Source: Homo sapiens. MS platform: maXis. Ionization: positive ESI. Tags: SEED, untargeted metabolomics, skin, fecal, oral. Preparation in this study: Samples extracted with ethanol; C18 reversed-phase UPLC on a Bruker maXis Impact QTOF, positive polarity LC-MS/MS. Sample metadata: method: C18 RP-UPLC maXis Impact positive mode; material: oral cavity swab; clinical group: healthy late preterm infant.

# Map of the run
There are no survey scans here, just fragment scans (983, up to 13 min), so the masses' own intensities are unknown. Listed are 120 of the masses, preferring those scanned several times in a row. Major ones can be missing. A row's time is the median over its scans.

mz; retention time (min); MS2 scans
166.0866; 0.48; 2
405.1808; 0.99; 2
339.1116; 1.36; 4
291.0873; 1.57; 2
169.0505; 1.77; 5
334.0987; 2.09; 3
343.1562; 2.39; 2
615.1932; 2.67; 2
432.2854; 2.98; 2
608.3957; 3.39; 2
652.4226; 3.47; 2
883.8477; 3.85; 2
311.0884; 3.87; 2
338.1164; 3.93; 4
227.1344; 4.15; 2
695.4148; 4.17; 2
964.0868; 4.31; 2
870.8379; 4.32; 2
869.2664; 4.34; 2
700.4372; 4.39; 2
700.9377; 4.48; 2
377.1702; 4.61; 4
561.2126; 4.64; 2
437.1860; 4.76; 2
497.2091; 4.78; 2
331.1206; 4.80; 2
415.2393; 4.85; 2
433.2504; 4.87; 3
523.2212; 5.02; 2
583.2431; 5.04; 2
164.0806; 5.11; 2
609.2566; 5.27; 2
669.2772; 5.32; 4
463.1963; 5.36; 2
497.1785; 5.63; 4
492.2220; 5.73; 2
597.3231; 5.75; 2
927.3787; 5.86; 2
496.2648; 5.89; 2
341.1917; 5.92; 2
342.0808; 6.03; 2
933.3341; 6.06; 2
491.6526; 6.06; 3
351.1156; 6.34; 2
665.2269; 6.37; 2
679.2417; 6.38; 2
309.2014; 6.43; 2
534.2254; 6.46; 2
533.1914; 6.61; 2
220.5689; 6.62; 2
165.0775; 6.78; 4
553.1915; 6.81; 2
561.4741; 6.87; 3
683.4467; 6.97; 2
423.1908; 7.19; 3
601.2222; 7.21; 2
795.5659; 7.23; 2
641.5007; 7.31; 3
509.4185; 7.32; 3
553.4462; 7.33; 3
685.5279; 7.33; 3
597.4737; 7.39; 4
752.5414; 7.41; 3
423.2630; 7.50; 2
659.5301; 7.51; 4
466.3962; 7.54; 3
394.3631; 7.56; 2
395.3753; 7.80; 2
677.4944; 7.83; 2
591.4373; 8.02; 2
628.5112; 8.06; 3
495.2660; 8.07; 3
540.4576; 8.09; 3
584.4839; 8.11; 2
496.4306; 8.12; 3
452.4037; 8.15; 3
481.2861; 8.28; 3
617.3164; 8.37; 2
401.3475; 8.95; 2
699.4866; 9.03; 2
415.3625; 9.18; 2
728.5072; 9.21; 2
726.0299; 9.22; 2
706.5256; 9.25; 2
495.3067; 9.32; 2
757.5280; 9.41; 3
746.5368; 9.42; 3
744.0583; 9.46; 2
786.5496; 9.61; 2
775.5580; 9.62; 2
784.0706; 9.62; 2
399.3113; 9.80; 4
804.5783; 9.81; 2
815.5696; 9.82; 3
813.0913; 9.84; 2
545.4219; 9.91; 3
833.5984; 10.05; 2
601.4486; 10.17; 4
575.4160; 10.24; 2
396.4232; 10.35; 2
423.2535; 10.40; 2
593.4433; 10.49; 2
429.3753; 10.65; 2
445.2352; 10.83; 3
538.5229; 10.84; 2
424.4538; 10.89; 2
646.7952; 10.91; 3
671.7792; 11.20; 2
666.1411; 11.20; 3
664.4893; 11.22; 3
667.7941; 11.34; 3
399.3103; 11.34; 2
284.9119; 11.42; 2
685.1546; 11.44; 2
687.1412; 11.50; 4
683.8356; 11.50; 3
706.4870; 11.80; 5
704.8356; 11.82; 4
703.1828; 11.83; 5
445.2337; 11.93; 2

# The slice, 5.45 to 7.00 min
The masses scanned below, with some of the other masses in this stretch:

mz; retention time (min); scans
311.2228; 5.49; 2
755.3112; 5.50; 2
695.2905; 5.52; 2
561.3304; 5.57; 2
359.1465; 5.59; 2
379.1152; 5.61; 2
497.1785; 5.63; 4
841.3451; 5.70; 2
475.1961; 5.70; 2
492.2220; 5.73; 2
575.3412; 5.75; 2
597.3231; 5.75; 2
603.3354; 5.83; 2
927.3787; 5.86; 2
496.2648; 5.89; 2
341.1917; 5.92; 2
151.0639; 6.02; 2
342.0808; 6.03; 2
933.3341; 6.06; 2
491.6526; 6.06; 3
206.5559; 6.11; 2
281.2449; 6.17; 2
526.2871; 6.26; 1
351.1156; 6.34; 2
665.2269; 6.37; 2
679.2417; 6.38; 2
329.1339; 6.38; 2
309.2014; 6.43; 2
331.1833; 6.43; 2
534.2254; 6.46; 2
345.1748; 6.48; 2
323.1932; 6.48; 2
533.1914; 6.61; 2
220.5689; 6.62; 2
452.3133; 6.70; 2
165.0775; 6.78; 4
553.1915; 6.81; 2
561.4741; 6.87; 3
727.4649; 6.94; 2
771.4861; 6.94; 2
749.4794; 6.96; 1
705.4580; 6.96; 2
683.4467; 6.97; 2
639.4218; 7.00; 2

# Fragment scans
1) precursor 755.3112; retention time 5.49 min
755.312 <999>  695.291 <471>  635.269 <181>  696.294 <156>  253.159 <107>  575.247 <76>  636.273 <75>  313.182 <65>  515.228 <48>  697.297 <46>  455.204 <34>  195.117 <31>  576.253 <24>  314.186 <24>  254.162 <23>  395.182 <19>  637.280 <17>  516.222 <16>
Tentative formulas, best first: C43H47O12+, score 0.14. Mass differences fit C2H4O2 to 695.291, C6H12O6 to 575.247.

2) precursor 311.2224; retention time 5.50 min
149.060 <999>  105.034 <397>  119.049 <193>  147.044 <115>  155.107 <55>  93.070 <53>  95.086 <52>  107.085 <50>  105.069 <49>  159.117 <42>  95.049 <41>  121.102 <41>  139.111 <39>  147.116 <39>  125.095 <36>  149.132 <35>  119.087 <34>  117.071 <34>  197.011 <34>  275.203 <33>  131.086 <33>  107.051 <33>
The ion is C18H31O4+. A better scan would help confirm this. (p = 0.97).
Assigned peaks:
159.117 C12H15+
155.107 C9H15O2+ (loss of C9H16O2)
149.060 C9H9O2+
147.044 C9H7O2+
121.102 C9H13+ (loss of C9H18O4)
119.049 C8H7O+
107.085 C8H11+
105.069 C8H9+
105.034 C7H5O+
95.086 C7H11+
95.049 C6H7O+
93.070 C7H9+

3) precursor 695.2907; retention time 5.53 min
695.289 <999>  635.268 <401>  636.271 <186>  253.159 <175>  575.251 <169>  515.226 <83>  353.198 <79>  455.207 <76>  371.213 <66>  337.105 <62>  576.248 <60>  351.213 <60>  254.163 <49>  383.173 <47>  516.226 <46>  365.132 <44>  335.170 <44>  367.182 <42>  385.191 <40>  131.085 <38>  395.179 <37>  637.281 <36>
Ion formula probably C32H48NaO15+. (p = 0.58).
Assigned peaks:
695.289 precursor
635.268 C30H44NaO13+ (loss of C2H4O2)
515.226 C26H36NaO9+ (loss of C6H12O6)
385.191 C19H29O8+

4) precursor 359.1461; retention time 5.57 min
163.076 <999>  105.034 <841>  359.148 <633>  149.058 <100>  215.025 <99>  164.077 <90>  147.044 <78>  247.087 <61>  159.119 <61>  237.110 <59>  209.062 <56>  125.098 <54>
Ion formula probably C18H24NaO6+. (p = 0.66).
Assigned peaks:
359.148 precursor
237.110 C11H18NaO4+ (loss of C7H6O2)
163.076 C10H11O2+ (loss of C8H13NaO4)
159.119 C12H15+
149.058 C7H10NaO2+
125.098 C8H13O+
105.034 C7H5O+

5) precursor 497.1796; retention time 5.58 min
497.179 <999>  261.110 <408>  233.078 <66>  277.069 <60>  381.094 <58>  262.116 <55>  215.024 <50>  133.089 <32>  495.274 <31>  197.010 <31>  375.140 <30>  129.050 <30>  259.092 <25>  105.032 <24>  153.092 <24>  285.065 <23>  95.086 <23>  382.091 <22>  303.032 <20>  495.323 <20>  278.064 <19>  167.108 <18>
Likely formula C25H30O9 ([M+Na]+, ion C25H30NaO9+). (p = 0.87). Class: Benzene and substituted derivatives. A better scan would help confirm this.
Assigned peaks:
497.179 precursor
381.094 C19H18NaO7+ (loss of C6H12O2)
375.140 C18H24NaO7+ (loss of C7H6O2)
285.065 C12H13O8+
261.110 C13H18NaO4+
233.078 C11H14NaO4+
197.010 C8H5O6+
167.108 C10H15O2+
153.092 C9H13O2+
95.086 C7H11+

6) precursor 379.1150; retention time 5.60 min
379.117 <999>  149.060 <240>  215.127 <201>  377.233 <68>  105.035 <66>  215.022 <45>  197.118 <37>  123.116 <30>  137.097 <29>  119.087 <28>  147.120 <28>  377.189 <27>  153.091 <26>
Ion formula probably C20H20NaO6+. A better scan would help confirm this. (p = 0.72).
Assigned peaks:
379.117 precursor
149.060 C9H9O2+
137.097 C9H13O+
119.087 C9H11+
105.035 C7H5O+

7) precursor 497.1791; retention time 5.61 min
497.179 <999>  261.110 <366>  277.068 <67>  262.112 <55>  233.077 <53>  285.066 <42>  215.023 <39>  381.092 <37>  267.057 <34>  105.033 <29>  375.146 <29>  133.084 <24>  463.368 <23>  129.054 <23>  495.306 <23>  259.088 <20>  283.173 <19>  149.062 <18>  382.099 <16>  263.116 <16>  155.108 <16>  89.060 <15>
Likely formula C25H30O9 ([M+Na]+, ion C25H30NaO9+). A better scan would help confirm this. (p = 0.87).
Assigned peaks:
497.179 precursor
277.068 C12H14NaO6+
261.110 C13H18NaO4+
233.077 C11H14NaO4+
155.108 C9H15O2+
149.062 C9H9O2+
89.060 C4H9O2+

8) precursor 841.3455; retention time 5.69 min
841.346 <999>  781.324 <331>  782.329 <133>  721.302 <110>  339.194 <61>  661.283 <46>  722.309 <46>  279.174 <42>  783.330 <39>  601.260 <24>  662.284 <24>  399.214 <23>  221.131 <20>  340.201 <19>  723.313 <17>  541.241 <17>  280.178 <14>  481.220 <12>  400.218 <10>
Mass differences fit C2H4O2 to 781.324, C6H12O6 to 661.283.

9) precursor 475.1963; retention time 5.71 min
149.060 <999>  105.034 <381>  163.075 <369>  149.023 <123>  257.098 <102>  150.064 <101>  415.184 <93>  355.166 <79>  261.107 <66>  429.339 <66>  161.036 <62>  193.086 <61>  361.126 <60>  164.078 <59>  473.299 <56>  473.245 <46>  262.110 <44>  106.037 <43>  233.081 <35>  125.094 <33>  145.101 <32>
Comes out with scan 5, and the two masses fit one molecule, C25H30O9, as [M+Na]+ there and [M+H]+ here. The ion is then C25H31O9+.
Assigned peaks:
361.126 C19H21O7+ (loss of C6H10O2)
257.098 C19H13O+
193.086 C11H13O3+
163.075 C10H11O2+
149.060 C9H9O2+
149.023 C8H5O3+
105.034 C7H5O+

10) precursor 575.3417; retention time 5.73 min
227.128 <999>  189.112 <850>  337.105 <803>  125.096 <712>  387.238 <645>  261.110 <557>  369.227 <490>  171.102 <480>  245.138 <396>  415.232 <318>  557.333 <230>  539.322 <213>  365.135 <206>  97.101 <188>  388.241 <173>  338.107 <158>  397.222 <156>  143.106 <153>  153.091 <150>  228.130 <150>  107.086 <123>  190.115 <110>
Ion formula probably C29H51O11+.
Assigned peaks:
557.333 C29H49O10+ (loss of H2O)
539.322 C29H47O9+ (loss of 2 H2O)
415.232 C21H35O8+ (loss of C8H16O3)
397.222 C21H33O7+ (loss of C8H18O4)
387.238 C20H35O7+ (loss of C9H16O4)
369.227 C20H33O6+
245.138 C12H21O5+
227.128 C12H19O4+
189.112 C9H17O4+
171.102 C9H15O3+
153.091 C9H13O2+
143.106 C8H15O2+
125.096 C8H13O+
107.086 C8H11+
97.101 C7H13+

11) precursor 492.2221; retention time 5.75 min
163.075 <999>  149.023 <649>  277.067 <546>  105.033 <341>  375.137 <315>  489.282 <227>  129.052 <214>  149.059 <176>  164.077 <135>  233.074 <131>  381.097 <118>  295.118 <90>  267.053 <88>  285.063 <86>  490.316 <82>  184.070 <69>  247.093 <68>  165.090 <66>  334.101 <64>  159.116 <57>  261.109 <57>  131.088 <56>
Likely formula C25H30O9 ([M+NH4]+, ion C25H34NO9+). Another ion of the same compound would help confirm this. (p = 0.71).
Assigned peaks:
295.118 C15H19O6+ (loss of C10H15NO3)
285.063 C12H13O8+
267.053 C12H11O7+
163.075 C10H11O2+
159.116 C12H15+
149.059 C9H9O2+
149.023 C8H5O3+
105.033 C7H5O+

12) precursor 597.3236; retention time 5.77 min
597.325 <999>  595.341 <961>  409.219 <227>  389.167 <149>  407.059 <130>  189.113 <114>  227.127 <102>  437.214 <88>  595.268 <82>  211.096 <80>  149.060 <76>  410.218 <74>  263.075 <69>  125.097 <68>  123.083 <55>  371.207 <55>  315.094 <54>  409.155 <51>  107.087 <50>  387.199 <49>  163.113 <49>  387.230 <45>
The ion is C29H50NaO11+. A better scan would help confirm this.

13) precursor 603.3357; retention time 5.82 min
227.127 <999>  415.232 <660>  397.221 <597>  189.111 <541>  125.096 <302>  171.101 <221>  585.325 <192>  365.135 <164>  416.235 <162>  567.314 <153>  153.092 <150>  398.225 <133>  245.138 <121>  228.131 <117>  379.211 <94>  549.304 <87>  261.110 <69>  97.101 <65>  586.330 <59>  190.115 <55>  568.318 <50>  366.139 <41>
Ion formula probably C30H51O12+. Another ion of the same compound would help confirm this. (p = 0.90).
Assigned peaks:
585.325 C30H49O11+ (loss of H2O)
567.314 C30H47O10+ (loss of 2 H2O)
549.304 C30H45O9+ (loss of 3 H2O)
415.232 C21H35O8+ (loss of C9H16O4)
397.221 C21H33O7+
379.211 C21H31O6+
261.110 C15H17O4+
245.138 C12H21O5+
227.127 C12H19O4+
189.111 C9H17O4+
171.101 C9H15O3+
153.092 C9H13O2+
125.096 C8H13O+
97.101 C7H13+

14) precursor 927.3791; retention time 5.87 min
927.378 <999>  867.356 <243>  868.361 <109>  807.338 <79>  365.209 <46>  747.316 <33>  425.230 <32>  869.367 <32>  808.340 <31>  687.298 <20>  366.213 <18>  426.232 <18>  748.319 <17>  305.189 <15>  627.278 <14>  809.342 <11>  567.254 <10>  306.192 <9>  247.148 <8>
Mass differences fit C2H4O2 to 867.356, C6H12O6 to 747.316.

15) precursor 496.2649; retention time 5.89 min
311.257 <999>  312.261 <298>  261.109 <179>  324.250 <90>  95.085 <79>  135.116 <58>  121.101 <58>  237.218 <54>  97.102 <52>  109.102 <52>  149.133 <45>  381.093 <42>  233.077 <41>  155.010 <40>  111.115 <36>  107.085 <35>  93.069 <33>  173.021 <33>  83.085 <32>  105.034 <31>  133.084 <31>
Ion formula probably C22H43NO9P+. A better scan would help confirm this. (p = 0.77).
Assigned peaks:
311.257 C19H35O3+ (loss of C3H8NO6P)
261.109 C8H22O7P+
149.133 C11H17+
135.116 C10H15+
121.101 C9H13+
109.102 C8H13+
97.102 C7H13+
95.085 C7H11+

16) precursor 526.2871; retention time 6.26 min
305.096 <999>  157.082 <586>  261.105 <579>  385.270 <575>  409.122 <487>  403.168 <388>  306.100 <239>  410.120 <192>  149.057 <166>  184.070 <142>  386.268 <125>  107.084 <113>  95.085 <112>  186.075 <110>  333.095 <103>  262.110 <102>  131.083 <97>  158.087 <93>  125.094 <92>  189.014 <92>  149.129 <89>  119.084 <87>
Mass differences fit C2H8NO4P to 385.270.

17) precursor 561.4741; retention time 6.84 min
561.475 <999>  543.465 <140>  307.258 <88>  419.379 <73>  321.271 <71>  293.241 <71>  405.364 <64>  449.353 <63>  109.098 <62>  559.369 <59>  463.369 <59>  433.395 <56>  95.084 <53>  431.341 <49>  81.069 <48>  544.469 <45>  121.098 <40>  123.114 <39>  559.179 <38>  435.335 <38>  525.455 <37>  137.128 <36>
Mass differences fit H2O to 543.465, 2 H2O to 525.455.

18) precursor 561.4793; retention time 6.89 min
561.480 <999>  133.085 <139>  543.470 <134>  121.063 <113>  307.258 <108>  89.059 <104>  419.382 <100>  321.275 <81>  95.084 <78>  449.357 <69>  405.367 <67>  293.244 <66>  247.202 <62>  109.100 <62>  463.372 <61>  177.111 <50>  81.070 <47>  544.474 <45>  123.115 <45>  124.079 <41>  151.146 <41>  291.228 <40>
Mass differences fit H2O to 543.470. By mass alone: 89.059 C4H9O2+. Possible markers: 89.059 (polyethylene glycol unit).

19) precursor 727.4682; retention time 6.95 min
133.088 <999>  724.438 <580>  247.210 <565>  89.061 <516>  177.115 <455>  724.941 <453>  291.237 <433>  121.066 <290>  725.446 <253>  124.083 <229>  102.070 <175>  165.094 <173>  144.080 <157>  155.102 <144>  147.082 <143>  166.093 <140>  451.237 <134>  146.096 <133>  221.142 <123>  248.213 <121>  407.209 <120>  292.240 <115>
By mass alone: 89.061 C4H9O2+. Possible markers: 89.061 (polyethylene glycol unit).

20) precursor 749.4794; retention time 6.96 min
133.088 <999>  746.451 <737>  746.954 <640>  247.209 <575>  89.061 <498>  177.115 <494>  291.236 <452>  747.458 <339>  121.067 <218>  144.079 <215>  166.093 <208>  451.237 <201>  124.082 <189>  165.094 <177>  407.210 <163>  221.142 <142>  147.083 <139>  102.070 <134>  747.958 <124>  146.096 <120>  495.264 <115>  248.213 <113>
By mass alone: 89.061 C4H9O2+. Possible markers: 89.061 (polyethylene glycol unit).

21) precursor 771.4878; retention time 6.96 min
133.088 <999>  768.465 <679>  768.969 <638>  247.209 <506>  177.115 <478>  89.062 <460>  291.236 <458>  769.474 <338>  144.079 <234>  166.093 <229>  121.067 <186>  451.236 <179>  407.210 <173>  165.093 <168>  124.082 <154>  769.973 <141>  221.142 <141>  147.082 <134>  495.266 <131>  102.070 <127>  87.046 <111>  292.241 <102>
By mass alone: 89.062 C4H9O2+, 87.046 C4H7O2+. Possible markers: 89.062 (polyethylene glycol unit).

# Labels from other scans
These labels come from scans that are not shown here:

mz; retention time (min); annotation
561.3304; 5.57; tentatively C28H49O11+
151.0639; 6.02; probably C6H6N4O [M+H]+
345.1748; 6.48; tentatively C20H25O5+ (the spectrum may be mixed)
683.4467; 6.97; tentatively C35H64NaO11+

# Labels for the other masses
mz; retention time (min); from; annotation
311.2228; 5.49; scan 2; probably C18H31O4+
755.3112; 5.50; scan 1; unknown
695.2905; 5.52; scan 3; tentatively C32H48NaO15+
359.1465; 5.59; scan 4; tentatively C18H24NaO6+
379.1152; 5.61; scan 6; tentatively C20H20NaO6+
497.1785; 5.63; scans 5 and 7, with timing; probably [M+Na]+ of the molecule that gives 475.1961 (C25H30O9)
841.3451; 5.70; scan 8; unknown
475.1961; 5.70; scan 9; probably C25H30O9 [M+H]+
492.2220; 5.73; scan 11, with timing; probably [M+NH4]+ of the molecule that gives 475.1961 (C25H30O9)
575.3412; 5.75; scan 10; tentatively C29H51O11+
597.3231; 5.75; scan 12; probably C29H50NaO11+
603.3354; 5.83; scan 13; tentatively C30H51O12+
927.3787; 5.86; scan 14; unknown
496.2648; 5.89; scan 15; tentatively C22H43NO9P+
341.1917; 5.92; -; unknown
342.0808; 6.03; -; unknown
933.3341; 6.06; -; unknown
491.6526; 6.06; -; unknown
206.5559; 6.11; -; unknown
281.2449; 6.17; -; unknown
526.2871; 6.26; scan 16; unknown
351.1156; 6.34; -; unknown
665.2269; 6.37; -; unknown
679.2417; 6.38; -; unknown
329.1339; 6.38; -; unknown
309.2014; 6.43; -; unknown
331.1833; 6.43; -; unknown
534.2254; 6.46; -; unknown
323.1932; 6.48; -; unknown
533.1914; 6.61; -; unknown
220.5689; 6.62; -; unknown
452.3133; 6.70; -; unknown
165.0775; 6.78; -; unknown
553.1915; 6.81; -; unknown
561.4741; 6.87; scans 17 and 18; unknown
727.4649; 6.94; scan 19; unknown
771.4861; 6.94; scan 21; unknown
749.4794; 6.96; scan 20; unknown
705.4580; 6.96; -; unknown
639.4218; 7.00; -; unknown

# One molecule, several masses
- At 5.70 min, 3 masses probably come from one molecule, C25H30O9: 475.1961 [M+H]+, 497.1785 [M+Na]+ and 492.2220 [M+NH4]+.